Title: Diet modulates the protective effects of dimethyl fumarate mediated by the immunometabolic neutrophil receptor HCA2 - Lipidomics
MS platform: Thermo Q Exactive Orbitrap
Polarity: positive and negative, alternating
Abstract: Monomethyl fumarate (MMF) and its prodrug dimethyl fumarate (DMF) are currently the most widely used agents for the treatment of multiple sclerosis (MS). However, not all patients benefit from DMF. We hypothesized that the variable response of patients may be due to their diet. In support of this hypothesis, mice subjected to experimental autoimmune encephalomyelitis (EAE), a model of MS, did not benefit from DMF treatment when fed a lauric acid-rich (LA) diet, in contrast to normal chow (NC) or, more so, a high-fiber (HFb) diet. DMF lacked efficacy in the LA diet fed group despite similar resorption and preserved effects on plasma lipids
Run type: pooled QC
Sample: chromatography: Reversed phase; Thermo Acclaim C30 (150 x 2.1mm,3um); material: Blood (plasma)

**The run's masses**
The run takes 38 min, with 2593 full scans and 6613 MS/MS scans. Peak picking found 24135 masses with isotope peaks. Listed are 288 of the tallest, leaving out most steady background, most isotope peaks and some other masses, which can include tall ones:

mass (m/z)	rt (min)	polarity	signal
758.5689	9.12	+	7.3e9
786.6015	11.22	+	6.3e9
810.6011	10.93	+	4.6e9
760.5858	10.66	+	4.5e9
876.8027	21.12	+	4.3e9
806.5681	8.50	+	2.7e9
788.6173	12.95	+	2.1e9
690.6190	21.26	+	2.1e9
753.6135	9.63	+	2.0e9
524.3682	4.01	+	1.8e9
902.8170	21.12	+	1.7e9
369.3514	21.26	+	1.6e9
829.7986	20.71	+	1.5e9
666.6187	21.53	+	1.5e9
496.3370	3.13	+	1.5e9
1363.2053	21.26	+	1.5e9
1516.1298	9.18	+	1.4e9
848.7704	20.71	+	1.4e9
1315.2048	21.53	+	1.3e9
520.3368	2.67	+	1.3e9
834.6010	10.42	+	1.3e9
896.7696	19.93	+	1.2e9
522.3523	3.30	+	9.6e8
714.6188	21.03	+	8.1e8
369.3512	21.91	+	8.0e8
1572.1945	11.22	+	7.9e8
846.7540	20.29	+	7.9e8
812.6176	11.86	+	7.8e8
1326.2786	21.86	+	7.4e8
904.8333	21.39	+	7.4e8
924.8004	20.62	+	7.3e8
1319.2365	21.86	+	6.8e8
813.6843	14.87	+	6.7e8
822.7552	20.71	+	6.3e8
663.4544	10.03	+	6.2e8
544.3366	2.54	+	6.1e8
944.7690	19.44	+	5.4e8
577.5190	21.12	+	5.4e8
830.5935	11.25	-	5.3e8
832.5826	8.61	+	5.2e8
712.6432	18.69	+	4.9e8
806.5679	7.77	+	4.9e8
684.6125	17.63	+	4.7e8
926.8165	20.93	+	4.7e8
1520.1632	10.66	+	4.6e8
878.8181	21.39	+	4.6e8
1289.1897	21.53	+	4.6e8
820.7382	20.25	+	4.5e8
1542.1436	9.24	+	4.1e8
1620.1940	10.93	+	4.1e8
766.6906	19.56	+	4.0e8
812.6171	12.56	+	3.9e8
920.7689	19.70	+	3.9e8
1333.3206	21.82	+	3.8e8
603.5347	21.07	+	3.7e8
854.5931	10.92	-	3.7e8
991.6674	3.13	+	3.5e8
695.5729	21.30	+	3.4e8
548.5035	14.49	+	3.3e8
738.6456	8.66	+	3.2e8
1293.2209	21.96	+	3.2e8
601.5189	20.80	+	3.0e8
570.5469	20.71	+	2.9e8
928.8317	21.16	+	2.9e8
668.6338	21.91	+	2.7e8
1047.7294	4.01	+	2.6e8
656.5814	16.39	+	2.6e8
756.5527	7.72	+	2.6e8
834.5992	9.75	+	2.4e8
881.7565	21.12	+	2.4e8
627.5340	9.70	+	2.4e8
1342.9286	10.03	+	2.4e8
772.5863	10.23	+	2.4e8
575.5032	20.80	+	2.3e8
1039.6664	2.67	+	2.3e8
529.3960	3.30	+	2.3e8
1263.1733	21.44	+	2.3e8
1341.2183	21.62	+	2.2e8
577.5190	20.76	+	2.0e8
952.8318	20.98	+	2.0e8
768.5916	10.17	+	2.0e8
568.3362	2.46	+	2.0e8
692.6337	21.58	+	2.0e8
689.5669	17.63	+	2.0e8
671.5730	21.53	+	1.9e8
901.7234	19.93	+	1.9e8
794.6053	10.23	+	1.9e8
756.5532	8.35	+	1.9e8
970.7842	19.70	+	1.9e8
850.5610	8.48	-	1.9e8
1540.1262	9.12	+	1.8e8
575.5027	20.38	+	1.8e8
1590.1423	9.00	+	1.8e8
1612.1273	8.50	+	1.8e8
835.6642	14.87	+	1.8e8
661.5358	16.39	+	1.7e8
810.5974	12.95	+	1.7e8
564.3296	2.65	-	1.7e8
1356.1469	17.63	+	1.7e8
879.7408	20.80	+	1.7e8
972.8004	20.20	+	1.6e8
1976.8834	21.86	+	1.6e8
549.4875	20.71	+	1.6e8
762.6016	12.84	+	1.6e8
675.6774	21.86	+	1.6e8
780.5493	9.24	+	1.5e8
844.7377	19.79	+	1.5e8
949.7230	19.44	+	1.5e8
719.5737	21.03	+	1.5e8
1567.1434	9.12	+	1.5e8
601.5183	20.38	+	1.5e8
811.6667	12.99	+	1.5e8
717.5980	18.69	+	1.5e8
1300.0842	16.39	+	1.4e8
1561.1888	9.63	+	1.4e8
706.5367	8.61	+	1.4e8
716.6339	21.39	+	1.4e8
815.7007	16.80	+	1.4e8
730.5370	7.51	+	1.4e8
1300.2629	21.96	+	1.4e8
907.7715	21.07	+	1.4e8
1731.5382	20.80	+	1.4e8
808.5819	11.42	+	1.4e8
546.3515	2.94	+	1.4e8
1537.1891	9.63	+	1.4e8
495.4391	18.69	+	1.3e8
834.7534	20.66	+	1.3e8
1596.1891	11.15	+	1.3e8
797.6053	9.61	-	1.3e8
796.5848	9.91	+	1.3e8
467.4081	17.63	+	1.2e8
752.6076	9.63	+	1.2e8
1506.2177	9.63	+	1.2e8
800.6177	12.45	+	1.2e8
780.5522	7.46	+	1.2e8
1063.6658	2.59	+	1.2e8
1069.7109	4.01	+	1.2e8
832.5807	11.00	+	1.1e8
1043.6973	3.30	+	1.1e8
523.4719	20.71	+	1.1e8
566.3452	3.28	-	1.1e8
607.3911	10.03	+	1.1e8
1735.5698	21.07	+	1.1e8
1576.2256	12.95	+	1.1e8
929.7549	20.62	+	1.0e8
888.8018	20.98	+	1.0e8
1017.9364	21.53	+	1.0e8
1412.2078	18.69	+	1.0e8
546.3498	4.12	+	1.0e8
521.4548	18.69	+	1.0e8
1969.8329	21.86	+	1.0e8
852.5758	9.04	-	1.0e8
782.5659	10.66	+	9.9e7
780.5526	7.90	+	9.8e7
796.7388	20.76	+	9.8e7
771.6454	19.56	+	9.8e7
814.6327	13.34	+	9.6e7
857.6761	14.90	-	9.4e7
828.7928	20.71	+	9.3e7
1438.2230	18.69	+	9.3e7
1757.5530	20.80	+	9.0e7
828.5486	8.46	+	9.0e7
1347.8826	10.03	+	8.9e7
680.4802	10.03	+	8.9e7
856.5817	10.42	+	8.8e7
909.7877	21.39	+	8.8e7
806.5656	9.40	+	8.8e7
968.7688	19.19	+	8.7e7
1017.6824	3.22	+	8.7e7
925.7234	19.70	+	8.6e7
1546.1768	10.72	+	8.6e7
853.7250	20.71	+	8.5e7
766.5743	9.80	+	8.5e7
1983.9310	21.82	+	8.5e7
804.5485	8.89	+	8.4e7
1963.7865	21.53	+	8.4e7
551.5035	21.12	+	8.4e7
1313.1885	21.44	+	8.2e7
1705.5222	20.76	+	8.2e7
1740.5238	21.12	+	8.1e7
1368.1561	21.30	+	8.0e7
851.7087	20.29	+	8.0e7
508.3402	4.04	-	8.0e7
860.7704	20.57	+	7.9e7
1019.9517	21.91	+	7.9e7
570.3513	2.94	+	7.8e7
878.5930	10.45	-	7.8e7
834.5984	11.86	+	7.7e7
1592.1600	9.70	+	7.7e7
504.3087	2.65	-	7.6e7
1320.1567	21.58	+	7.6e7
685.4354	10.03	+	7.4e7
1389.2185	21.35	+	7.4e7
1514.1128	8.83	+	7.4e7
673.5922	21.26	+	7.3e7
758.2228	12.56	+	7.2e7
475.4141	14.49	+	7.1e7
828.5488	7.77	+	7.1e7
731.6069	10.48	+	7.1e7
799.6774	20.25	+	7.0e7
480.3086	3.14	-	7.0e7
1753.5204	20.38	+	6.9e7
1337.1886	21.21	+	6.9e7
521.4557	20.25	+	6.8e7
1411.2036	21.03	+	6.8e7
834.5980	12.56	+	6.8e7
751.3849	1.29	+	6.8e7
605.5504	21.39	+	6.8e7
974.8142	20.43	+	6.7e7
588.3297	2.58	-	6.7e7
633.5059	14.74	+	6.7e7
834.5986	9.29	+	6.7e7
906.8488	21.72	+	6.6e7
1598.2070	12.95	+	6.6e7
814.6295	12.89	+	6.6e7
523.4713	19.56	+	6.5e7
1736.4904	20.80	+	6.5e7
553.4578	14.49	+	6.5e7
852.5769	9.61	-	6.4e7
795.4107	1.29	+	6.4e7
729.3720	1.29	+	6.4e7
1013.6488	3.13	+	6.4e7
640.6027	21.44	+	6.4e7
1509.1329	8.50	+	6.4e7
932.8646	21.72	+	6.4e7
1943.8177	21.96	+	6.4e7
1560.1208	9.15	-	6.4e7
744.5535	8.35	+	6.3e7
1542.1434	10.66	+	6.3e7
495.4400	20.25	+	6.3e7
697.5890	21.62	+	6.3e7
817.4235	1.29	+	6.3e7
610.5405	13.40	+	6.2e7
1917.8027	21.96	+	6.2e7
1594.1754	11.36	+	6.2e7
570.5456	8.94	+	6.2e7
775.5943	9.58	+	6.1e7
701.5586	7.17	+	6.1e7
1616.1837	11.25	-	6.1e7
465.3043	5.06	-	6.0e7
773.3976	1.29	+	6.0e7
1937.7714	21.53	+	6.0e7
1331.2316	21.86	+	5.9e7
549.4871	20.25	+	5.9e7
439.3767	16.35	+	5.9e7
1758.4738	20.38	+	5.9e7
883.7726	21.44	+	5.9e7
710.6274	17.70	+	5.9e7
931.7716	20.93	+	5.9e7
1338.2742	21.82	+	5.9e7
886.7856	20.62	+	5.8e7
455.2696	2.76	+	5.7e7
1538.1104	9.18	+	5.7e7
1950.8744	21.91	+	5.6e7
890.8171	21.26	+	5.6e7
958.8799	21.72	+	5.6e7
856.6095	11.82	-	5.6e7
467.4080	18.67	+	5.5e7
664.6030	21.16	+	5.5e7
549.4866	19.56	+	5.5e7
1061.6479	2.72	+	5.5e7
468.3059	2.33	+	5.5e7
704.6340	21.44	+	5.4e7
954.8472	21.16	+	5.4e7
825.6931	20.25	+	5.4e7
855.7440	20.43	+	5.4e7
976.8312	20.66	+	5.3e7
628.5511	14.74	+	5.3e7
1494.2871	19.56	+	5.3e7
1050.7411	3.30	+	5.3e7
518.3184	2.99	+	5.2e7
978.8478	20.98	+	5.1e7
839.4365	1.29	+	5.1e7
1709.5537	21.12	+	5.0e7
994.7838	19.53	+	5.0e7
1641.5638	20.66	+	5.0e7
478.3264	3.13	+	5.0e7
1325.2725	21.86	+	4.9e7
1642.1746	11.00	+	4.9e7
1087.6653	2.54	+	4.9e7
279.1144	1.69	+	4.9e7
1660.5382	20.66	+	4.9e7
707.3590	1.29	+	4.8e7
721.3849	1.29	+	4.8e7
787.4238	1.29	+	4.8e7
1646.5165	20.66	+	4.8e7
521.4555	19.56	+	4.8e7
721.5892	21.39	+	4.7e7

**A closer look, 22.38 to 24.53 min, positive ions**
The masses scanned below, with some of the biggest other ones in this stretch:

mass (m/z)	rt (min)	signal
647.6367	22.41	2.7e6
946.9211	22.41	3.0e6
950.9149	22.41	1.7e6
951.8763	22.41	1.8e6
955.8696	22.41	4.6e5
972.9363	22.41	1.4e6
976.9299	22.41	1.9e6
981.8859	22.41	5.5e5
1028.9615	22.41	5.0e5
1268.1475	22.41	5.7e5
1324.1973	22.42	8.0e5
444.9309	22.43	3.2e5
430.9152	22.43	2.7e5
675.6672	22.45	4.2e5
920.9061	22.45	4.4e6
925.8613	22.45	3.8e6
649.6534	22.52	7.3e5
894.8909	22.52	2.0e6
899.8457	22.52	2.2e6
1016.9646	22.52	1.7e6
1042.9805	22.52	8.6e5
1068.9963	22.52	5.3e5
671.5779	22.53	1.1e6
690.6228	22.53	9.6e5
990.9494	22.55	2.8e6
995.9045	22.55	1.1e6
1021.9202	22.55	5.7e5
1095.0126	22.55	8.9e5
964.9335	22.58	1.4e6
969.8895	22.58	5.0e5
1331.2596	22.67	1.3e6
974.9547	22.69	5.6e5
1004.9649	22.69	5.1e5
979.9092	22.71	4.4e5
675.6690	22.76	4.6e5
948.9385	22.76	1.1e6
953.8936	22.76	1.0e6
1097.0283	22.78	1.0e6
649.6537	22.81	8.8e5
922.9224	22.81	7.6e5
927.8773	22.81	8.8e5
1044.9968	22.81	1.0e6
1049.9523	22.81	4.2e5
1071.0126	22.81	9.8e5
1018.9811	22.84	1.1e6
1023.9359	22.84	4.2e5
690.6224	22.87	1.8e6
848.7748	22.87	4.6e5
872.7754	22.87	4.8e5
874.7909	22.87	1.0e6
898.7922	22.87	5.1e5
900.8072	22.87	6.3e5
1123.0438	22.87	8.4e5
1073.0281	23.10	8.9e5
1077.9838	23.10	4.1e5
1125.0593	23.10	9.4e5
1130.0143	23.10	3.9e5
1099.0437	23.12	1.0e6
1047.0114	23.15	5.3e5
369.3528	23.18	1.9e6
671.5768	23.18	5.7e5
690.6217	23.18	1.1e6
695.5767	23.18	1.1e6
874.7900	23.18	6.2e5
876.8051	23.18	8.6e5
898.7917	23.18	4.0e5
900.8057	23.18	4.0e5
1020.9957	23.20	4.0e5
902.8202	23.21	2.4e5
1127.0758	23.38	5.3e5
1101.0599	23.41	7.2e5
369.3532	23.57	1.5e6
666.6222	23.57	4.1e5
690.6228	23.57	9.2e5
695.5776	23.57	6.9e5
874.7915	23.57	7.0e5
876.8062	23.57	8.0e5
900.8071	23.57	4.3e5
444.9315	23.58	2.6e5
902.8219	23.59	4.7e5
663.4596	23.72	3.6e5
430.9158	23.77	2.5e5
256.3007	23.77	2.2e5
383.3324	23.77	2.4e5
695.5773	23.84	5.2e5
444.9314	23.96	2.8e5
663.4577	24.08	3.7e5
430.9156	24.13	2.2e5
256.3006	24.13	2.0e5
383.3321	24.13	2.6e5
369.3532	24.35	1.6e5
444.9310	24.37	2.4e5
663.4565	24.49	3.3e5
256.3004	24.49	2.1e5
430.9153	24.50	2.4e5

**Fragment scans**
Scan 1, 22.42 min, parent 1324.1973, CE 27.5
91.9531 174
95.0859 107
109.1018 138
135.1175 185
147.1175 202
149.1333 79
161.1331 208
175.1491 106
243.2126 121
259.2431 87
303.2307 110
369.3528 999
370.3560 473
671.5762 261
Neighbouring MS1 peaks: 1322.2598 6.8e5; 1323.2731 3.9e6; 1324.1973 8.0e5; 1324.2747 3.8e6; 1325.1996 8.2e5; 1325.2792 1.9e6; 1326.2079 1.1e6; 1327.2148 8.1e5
Fragments with one fitting formula: 161.1331 C12H17+, 149.1333 C11H17+, 147.1175 C11H15+, 135.1175 C10H15+, 109.1018 C8H13+, 95.0859 C7H11+. The spectrum may be mixed.

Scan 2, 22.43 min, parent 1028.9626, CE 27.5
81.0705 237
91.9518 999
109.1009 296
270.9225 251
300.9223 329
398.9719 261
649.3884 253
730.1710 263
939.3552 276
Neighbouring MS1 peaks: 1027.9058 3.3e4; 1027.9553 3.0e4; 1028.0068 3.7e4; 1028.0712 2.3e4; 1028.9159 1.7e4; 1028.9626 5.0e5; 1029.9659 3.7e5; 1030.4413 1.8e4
Composition C66H126NO6+; not identified further. A better scan would help confirm this. Much of the strong signal is not assigned to this ion.

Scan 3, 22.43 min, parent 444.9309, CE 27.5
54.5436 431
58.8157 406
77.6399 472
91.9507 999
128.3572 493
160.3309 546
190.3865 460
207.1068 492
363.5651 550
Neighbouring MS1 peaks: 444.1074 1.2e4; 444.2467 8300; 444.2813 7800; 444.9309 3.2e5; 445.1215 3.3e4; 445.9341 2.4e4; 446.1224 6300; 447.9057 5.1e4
Reads as inorganic or metal-containing ion. A better scan would help confirm this. Estimated probability 0.78.

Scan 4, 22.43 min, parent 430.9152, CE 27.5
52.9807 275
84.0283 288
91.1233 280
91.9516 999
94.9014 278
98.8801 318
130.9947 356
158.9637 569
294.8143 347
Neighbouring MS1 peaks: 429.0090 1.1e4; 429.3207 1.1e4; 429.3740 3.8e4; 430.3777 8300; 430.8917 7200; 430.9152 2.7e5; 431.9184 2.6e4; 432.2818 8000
Reads as salt cluster ion. Estimated probability 0.65.

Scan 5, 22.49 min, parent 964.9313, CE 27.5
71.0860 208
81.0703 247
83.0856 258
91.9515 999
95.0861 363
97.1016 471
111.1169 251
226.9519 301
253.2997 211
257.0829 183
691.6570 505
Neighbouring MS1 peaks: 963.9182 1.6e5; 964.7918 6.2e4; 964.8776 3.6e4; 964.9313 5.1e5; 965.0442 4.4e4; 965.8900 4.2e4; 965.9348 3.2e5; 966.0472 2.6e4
Ion formula probably C61H122NO6+. A better scan would help confirm this. Estimated probability 0.79.
Annotated peaks:
- 71.0860: C5H11+
- 81.0703: C6H9+
- 83.0856: C6H11+
- 95.0861: C7H11+
- 97.1016: C7H13+
- 111.1169: C8H15+
- 691.6570: C45H87O4+

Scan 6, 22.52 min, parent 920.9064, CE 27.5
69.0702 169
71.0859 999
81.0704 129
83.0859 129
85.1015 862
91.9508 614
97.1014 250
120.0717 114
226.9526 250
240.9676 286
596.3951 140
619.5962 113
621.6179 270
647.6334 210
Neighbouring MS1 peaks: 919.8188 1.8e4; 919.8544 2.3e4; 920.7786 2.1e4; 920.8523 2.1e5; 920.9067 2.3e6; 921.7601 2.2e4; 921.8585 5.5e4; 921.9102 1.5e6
Fragments with one fitting formula: 97.1014 C7H13+, 85.1015 C6H13+, 83.0859 C6H11+, 81.0704 C6H9+, 71.0859 C5H11+, 69.0702 C5H9+.

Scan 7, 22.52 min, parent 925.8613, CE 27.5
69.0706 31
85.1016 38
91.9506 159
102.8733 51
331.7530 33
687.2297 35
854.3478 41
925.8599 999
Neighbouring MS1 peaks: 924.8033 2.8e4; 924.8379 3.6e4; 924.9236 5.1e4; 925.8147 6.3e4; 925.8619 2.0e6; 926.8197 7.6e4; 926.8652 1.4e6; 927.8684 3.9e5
Fragments with one fitting formula: 85.1016 C6H13+, 69.0706 C5H9+.

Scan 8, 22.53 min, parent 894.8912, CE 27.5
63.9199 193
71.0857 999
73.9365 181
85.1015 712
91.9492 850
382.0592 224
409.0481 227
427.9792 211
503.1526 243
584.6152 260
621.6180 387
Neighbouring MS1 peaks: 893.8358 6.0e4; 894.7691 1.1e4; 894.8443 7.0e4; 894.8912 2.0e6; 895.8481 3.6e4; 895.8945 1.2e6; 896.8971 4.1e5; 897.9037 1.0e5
Fragments with one fitting formula: 85.1015 C6H13+, 71.0857 C5H11+.

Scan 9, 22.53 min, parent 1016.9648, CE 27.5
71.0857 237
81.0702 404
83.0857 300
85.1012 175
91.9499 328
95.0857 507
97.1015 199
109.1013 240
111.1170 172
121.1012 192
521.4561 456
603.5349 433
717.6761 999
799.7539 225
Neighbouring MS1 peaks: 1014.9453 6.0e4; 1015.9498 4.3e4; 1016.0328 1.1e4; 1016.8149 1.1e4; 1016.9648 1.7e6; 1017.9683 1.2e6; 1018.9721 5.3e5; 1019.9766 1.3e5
Ion formula probably C65H126NO6+.
Annotated peaks:
- 71.0857: C5H11+
- 81.0702: C6H9+
- 83.0857: C6H11+
- 85.1012: C6H13+
- 95.0857: C7H11+
- 97.1015: C7H13+
- 109.1013: C8H13+
- 111.1170: C8H15+
- 121.1012: C9H13+
- 603.5349: C39H71O4+
- 717.6761: C47H89O4+
- 799.7539: C53H99O4+

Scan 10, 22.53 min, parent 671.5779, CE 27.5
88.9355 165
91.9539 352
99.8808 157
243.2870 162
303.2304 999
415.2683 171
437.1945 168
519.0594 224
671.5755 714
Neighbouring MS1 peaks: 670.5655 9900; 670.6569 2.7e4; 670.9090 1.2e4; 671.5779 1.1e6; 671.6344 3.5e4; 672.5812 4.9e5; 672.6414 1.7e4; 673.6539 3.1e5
Ion formula probably C47H75O2+. A better scan would help confirm this.

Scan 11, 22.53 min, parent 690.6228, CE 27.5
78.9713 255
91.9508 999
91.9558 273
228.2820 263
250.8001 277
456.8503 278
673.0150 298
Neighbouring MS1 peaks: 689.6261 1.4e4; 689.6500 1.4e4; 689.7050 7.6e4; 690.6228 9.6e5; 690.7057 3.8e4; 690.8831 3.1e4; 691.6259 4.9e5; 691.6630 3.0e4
Reads as inorganic or metal-containing ion. Estimated probability 0.65.

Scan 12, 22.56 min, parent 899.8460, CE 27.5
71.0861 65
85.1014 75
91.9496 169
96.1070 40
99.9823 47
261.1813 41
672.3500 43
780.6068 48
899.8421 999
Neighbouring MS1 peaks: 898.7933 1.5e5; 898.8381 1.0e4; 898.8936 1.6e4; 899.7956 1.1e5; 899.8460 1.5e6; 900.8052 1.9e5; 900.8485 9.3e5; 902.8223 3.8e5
Fragments with one fitting formula: 85.1014 C6H13+, 71.0861 C5H11+.

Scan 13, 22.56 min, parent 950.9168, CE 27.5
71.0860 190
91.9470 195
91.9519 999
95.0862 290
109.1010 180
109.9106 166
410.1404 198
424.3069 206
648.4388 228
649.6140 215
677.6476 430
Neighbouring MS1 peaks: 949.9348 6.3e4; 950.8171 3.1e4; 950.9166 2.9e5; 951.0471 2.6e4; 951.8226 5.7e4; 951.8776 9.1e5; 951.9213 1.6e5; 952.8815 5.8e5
Ion formula probably C60H120NO6+. A better scan would help confirm this.

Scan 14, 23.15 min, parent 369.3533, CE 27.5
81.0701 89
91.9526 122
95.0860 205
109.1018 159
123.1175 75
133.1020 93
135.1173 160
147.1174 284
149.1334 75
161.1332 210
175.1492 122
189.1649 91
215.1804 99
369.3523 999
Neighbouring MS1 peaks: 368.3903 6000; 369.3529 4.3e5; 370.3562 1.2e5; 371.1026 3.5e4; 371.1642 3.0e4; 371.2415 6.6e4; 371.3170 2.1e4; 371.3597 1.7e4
Composition C27H45+; not identified further. Estimated probability 1.00. Class: Steroids and steroid derivatives.
Annotated peaks:
- 81.0701: C6H9+
- 95.0860: C7H11+
- 109.1018: C8H13+
- 123.1175: C9H15+
- 133.1020: C10H13+
- 135.1173: C10H15+
- 147.1174: C11H15+
- 149.1334: C11H17+
- 161.1332: C12H17+
- 175.1492: C13H19+
- 189.1649: C14H21+
- 215.1804: C16H23+
- 369.3523: C27H45+ precursor

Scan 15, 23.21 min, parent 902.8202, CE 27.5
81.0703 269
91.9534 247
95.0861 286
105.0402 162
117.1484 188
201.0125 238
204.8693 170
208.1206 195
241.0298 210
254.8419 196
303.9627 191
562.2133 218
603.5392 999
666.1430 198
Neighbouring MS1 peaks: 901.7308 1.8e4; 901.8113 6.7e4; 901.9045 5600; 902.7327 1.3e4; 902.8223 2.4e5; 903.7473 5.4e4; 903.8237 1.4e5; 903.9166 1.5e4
[M+NH4]+ of TG 54:3, C57H104O6 (rule-based lipid annotation).
Annotated peaks:
- 81.0703: C6H9+
- 95.0861: C7H11+
- 603.5392: C39H71O4+

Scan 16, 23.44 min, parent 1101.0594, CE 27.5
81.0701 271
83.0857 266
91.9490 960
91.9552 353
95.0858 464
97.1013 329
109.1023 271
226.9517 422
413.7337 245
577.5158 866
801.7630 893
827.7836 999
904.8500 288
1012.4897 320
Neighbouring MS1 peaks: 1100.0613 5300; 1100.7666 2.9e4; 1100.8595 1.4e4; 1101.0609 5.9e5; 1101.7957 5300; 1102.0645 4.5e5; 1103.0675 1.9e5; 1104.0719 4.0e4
Composition C71H138NO6+; not identified further. Estimated probability 1.00.
Annotated peaks:
- 81.0701: C6H9+
- 83.0857: C6H11+
- 95.0858: C7H11+
- 97.1013: C7H13+
- 109.1023: C8H13+
- 827.7836: C55H103O4+

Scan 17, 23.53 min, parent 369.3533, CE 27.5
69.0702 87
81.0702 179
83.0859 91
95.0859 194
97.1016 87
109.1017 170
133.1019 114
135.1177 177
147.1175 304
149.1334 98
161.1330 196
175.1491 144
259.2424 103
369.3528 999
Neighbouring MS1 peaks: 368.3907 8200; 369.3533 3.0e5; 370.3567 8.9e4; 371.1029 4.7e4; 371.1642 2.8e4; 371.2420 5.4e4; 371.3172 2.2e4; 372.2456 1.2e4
Composition C27H45+; not identified further. Estimated probability 1.00.
Annotated peaks:
- 69.0702: C5H9+
- 81.0702: C6H9+
- 83.0859: C6H11+
- 95.0859: C7H11+
- 97.1016: C7H13+
- 109.1017: C8H13+
- 133.1019: C10H13+
- 135.1177: C10H15+
- 147.1175: C11H15+
- 149.1334: C11H17+
- 161.1330: C12H17+
- 175.1491: C13H19+
- 259.2424: C19H31+
- 369.3528: C27H45+ precursor

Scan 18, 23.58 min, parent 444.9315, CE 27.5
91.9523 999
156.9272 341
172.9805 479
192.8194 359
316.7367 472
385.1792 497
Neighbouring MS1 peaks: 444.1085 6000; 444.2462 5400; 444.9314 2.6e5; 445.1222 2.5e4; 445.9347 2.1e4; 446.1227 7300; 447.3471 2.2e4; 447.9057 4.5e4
Reads as inorganic or metal-containing ion. Estimated probability 0.65.

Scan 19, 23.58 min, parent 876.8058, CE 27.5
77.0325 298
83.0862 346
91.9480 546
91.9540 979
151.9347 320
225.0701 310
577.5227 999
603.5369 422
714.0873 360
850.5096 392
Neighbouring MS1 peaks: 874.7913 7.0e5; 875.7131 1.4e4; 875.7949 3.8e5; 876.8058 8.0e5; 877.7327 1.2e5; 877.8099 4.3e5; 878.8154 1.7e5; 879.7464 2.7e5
Lipid: TG 52:2 (C55H102O6, [M+NH4]+).
Annotated peaks:
- 83.0862: C6H11+
- 577.5227: C37H69O4+
- 603.5369: C39H71O4+

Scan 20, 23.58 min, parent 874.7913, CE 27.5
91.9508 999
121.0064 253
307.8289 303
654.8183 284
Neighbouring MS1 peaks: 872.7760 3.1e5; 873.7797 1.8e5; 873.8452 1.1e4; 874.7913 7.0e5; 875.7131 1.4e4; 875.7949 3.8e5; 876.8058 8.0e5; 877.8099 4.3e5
Composition C55H104NO6+; not identified further. A better scan would help confirm this. Much of the strong signal is not assigned to this ion.

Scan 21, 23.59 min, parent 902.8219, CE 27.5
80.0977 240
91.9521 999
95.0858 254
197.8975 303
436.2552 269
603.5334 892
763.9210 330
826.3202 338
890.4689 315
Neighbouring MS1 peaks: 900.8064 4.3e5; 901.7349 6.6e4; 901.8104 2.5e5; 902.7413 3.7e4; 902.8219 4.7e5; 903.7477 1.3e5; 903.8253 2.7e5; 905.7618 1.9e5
Level 3: TG 54:3 | C57H104O6 | [M+NH4]+. Only the total of carbons and double bonds is known.
Annotated peaks:
- 95.0858: C7H11+
- 603.5334: C39H71O4+

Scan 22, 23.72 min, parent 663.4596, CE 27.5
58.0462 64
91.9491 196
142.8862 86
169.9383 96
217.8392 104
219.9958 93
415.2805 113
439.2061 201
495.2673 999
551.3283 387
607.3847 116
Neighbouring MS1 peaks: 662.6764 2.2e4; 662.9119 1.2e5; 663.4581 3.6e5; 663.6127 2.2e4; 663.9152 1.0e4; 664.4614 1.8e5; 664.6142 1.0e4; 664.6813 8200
Likely Tris(2,4-di-tert-butylphenyl)phosphate, CC(C)(C)c1ccc(OP(=O)(Oc2ccc(C(C)(C)C)cc2C(C)(C)C)Oc2ccc(C(C)(C)C)cc2C(C)(C)C)c(C(C)(C)C)c1 or a close isomer (C42H63O4P, [M+H]+). Estimated probability 0.84.
Ranked candidates for C42H63O4P [M+H]+:
- 37% Tris(2,4-di-tert-butylphenyl)phosphate, CC(C)(C)c1ccc(OP(=O)(Oc2ccc(C(C)(C)C)cc2C(C)(C)C)Oc2ccc(C(C)(C)C)cc2C(C)(C)C)c(C(C)(C)C)c1
- 4% tris(3,5-ditert-butylphenyl) phosphate, CC(C)(C)c1cc(OP(=O)(Oc2cc(C(C)(C)C)cc(C(C)(C)C)c2)Oc2cc(C(C)(C)C)cc(C(C)(C)C)c2)cc(C(C)(C)C)c1
- 59% not listed
Annotated peaks:
- 439.2061: C26H32O4P+
- 495.2673: C30H40O4P+
- 551.3283: C34H48O4P+

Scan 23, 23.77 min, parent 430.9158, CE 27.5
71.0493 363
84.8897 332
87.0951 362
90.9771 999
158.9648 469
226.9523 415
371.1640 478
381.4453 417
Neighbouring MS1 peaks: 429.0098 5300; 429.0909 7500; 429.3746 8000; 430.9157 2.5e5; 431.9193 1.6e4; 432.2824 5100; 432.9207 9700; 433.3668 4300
Reads as salt cluster ion. A better scan would help confirm this. Estimated probability 0.78.

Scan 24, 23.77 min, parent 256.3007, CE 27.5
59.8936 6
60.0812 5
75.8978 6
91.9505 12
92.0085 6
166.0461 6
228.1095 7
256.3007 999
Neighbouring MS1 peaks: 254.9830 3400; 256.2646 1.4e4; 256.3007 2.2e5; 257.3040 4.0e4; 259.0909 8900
Composition C17H38N+; not identified further. A better scan would help confirm this.

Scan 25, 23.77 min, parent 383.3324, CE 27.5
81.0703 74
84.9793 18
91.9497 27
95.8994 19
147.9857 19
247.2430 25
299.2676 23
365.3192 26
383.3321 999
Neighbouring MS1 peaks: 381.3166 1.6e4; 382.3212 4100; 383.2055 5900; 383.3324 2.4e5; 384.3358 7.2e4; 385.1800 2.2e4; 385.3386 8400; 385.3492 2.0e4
Ion formula probably C27H43O+. A better scan would help confirm this. Estimated probability 0.72.
Ranked candidates for C27H42O [M+H]+:
- 22% 3,5-cholestadien-7-one, CC(C)CCCC(C)C1CCC2C3C(=O)C=C4C=CCCC4(C)C3CCC12C
- 5% CC(C)CCCC(C)C1CCC2C3=CC=C4CC(=O)CCC4(C)C3CCC21C
- 5% CC(C)CCCC(C)C1CCC2C3C(C=O)=C4C=CCCC4(C)C3CCC12C
- 3% CC(C)CCCC(C)C1CCC2C3CC(=O)C4=CC=CCC4(C)C3CCC12C
- 65% not listed
Annotated peaks:
- 81.0703: C6H9+
- 247.2430: C18H31+
- 365.3192: C27H41+
- 383.3321: C27H43O+ precursor

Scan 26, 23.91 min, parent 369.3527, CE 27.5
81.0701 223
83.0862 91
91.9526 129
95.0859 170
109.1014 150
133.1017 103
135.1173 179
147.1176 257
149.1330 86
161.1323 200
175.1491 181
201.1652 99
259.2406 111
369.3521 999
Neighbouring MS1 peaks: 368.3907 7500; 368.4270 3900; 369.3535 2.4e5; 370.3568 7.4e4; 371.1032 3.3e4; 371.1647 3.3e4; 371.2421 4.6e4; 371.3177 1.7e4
Ion formula probably C27H45+. Estimated probability 0.79.
Annotated peaks:
- 81.0701: C6H9+
- 83.0862: C6H11+
- 95.0859: C7H11+
- 109.1014: C8H13+
- 133.1017: C10H13+
- 135.1173: C10H15+
- 147.1176: C11H15+
- 149.1330: C11H17+
- 161.1323: C12H17+
- 175.1491: C13H19+
- 201.1652: C15H21+
- 369.3521: C27H45+ precursor

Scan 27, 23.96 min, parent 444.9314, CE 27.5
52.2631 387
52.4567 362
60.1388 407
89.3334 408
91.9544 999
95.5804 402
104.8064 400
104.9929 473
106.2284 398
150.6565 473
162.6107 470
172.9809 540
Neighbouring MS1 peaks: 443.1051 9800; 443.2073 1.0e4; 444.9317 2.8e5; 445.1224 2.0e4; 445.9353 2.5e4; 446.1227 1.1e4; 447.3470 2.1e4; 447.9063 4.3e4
Reads as inorganic or metal-containing ion. Estimated probability 0.80.

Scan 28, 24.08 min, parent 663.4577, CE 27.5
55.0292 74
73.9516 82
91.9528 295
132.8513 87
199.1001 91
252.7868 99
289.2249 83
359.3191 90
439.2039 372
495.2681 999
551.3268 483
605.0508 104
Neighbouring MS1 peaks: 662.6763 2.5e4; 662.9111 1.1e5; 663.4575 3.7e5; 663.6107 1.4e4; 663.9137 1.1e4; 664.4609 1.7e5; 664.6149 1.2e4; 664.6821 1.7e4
Tentatively Tris(2,4-di-tert-butylphenyl)phosphate, CC(C)(C)c1ccc(OP(=O)(Oc2ccc(C(C)(C)C)cc2C(C)(C)C)Oc2ccc(C(C)(C)C)cc2C(C)(C)C)c(C(C)(C)C)c1 (C42H63O4P, [M+H]+). A better scan would help confirm this. Estimated probability 0.64.
Ranked candidates for C42H63O4P [M+H]+:
- 64% Tris(2,4-di-tert-butylphenyl)phosphate, CC(C)(C)c1ccc(OP(=O)(Oc2ccc(C(C)(C)C)cc2C(C)(C)C)Oc2ccc(C(C)(C)C)cc2C(C)(C)C)c(C(C)(C)C)c1
- 6% tris(3,5-ditert-butylphenyl) phosphate, CC(C)(C)c1cc(OP(=O)(Oc2cc(C(C)(C)C)cc(C(C)(C)C)c2)Oc2cc(C(C)(C)C)cc(C(C)(C)C)c2)cc(C(C)(C)C)c1
- 30% not listed
Annotated peaks:
- 439.2039: C26H32O4P+
- 495.2681: C30H40O4P+
- 551.3268: C34H48O4P+

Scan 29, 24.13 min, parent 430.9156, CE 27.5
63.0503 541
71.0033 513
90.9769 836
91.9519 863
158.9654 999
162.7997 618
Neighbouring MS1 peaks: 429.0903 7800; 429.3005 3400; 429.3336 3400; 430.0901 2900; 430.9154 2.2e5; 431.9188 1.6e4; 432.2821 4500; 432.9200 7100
Reads as salt cluster ion. Estimated probability 0.94.

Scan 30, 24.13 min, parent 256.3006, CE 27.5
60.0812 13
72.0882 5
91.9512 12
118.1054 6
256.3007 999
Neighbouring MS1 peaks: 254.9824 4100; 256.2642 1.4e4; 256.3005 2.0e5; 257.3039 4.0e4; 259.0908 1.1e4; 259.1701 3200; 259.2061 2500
Ion formula probably C17H38N+.

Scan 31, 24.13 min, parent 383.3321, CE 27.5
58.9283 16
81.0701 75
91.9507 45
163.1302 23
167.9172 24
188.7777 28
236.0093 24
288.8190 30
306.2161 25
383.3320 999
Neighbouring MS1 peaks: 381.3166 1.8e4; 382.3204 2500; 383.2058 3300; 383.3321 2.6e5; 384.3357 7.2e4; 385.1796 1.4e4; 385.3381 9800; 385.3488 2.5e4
Composition C27H43O+; not identified further. A better scan would help confirm this.

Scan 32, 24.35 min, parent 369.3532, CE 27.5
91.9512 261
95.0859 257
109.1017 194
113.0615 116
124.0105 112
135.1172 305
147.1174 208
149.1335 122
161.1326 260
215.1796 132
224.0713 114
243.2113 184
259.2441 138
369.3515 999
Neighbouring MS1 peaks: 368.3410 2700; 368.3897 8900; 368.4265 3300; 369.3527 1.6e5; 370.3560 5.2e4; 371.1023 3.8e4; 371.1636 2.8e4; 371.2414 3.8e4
[M+H-2H2O]+ of C27H48O2; a weak lead is 5-beta-cholestan-3-beta,6-beta-diol, CC(C)CCCC(C)C1CCC2C3CC(O)C4CC(O)CCC4(C)C3CCC12C or something close to it. A better scan would help confirm this. Estimated probability 0.65.
Annotated peaks:
- 95.0859: C7H11+
- 109.1017: C8H13+
- 135.1172: C10H15+
- 147.1174: C11H15+
- 149.1335: C11H17+
- 161.1326: C12H17+
- 215.1796: C16H23+
- 243.2113: C18H27+
- 259.2441: C19H31+
- 369.3515: C27H45+ precursor

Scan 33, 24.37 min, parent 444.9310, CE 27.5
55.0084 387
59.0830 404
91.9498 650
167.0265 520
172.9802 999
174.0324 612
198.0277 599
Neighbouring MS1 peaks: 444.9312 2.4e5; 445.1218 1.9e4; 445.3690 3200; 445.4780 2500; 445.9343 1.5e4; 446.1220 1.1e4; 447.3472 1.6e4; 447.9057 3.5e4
Reads as inorganic or metal-containing ion. A better scan would help confirm this. Estimated probability 0.78.

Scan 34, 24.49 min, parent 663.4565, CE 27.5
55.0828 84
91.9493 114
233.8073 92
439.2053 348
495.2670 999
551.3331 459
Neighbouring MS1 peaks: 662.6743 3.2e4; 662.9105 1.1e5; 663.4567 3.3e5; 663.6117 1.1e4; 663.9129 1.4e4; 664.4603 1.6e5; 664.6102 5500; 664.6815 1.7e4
Likely Tris(2,4-di-tert-butylphenyl)phosphate, CC(C)(C)c1ccc(OP(=O)(Oc2ccc(C(C)(C)C)cc2C(C)(C)C)Oc2ccc(C(C)(C)C)cc2C(C)(C)C)c(C(C)(C)C)c1 or a close isomer (C42H63O4P, [M+H]+). Estimated probability 0.73.
Ranked candidates for C42H63O4P [M+H]+:
- 39% Tris(2,4-di-tert-butylphenyl)phosphate, CC(C)(C)c1ccc(OP(=O)(Oc2ccc(C(C)(C)C)cc2C(C)(C)C)Oc2ccc(C(C)(C)C)cc2C(C)(C)C)c(C(C)(C)C)c1
- 4% tris(3,5-ditert-butylphenyl) phosphate, CC(C)(C)c1cc(OP(=O)(Oc2cc(C(C)(C)C)cc(C(C)(C)C)c2)Oc2cc(C(C)(C)C)cc(C(C)(C)C)c2)cc(C(C)(C)C)c1
- 57% not listed
Annotated peaks:
- 439.2053: C26H32O4P+
- 495.2670: C30H40O4P+
- 551.3331: C34H48O4P+

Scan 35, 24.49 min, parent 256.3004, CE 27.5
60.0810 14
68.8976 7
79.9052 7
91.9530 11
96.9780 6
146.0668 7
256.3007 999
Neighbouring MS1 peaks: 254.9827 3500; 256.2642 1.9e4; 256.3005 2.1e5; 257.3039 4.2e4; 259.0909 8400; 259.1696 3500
Ion formula probably C17H38N+.

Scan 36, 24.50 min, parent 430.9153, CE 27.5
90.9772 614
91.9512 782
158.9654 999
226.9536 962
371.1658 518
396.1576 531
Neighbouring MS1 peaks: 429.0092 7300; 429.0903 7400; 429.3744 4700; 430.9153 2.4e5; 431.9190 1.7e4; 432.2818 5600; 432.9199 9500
Reads as salt cluster ion. Estimated probability 0.80.

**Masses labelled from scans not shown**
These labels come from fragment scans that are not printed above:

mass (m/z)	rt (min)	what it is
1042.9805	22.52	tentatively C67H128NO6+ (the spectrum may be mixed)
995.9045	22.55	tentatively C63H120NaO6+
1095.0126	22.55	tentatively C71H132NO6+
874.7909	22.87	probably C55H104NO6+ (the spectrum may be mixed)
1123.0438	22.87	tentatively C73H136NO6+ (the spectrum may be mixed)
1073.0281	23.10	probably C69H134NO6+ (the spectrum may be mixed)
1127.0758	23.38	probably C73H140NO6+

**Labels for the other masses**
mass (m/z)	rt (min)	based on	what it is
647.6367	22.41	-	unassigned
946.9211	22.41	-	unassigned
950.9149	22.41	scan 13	tentatively C60H120NO6+
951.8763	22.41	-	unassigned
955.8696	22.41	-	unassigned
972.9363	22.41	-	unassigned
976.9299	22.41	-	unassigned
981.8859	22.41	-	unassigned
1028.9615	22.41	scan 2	probably C66H126NO6+ (the spectrum may be mixed)
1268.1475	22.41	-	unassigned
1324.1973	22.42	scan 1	unassigned
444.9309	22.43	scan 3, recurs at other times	probably an inorganic or metal-containing ion (perhaps background, or a peak's tail)
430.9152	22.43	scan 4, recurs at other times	probably a salt cluster ion (perhaps background, or a peak's tail)
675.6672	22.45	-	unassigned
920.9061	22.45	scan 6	unassigned
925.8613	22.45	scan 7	unassigned
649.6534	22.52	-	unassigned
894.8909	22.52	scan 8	unassigned
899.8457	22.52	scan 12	unassigned
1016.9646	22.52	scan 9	tentatively C65H126NO6+
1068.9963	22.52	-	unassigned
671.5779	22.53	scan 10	tentatively C47H75O2+
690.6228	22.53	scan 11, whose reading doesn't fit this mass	unassigned
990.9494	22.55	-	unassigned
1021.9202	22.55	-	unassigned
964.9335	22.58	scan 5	tentatively C61H122NO6+
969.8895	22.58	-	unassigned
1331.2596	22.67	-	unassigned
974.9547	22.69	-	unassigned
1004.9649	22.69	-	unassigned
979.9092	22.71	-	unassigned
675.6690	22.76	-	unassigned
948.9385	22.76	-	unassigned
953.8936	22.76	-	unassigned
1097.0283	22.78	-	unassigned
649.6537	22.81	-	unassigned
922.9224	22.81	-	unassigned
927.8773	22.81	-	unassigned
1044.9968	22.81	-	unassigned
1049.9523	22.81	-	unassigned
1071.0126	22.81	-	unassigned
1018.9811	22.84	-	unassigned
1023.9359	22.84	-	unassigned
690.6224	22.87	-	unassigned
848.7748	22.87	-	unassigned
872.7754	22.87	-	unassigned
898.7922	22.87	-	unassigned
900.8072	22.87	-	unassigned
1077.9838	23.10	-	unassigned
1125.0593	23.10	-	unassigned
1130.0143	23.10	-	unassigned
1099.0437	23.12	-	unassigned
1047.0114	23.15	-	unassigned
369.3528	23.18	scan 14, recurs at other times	C27H45+ (perhaps background, or a peak's tail)
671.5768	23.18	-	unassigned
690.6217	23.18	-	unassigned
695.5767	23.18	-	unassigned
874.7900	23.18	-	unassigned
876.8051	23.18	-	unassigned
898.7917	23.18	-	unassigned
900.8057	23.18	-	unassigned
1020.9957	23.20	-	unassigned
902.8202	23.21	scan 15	TG 54:3, C57H104O6 [M+NH4]+
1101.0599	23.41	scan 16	C71H138NO6+
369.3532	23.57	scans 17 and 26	C27H45+
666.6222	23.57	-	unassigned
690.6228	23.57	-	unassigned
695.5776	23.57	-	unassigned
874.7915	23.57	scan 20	probably C55H104NO6+ (the spectrum may be mixed)
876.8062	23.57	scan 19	TG 52:2, C55H102O6 [M+NH4]+
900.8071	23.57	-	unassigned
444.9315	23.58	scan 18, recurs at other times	probably an inorganic or metal-containing ion (perhaps background, or a peak's tail)
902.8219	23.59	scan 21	TG 54:3, C57H104O6 [M+NH4]+
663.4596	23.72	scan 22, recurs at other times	likely Tris(2,4-di-tert-butylphenyl)phosphate or an isomer, C42H63O4P [M+H]+, usually a lab contaminant (perhaps background, or a peak's tail)
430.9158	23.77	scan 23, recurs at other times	probably a salt cluster ion (perhaps background, or a peak's tail)
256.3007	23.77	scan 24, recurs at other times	probably C17H38N+ (perhaps background, or a peak's tail)
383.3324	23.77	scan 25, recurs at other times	tentatively C27H43O+ (perhaps background, or a peak's tail)
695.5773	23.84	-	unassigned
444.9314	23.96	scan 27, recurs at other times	probably an inorganic or metal-containing ion (perhaps background, or a peak's tail)
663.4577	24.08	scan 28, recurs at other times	tentatively Tris(2,4-di-tert-butylphenyl)phosphate, C42H63O4P [M+H]+, usually a lab contaminant (perhaps background, or a peak's tail)
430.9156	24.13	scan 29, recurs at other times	probably a salt cluster ion (perhaps background, or a peak's tail)
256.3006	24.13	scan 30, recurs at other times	tentatively C17H38N+ (perhaps background, or a peak's tail)
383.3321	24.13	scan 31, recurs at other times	probably C27H43O+ (perhaps background, or a peak's tail)
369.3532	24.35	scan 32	tentatively 5-beta-cholestan-3-beta,6-beta-diol or an isomer, C27H48O2 [M+H-2H2O]+
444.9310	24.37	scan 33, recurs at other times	probably an inorganic or metal-containing ion (perhaps background, or a peak's tail)
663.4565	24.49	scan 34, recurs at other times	likely Tris(2,4-di-tert-butylphenyl)phosphate or an isomer, C42H63O4P [M+H]+, usually a lab contaminant (perhaps background, or a peak's tail)
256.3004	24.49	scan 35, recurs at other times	tentatively C17H38N+ (perhaps background, or a peak's tail)
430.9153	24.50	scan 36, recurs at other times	probably a salt cluster ion (perhaps background, or a peak's tail)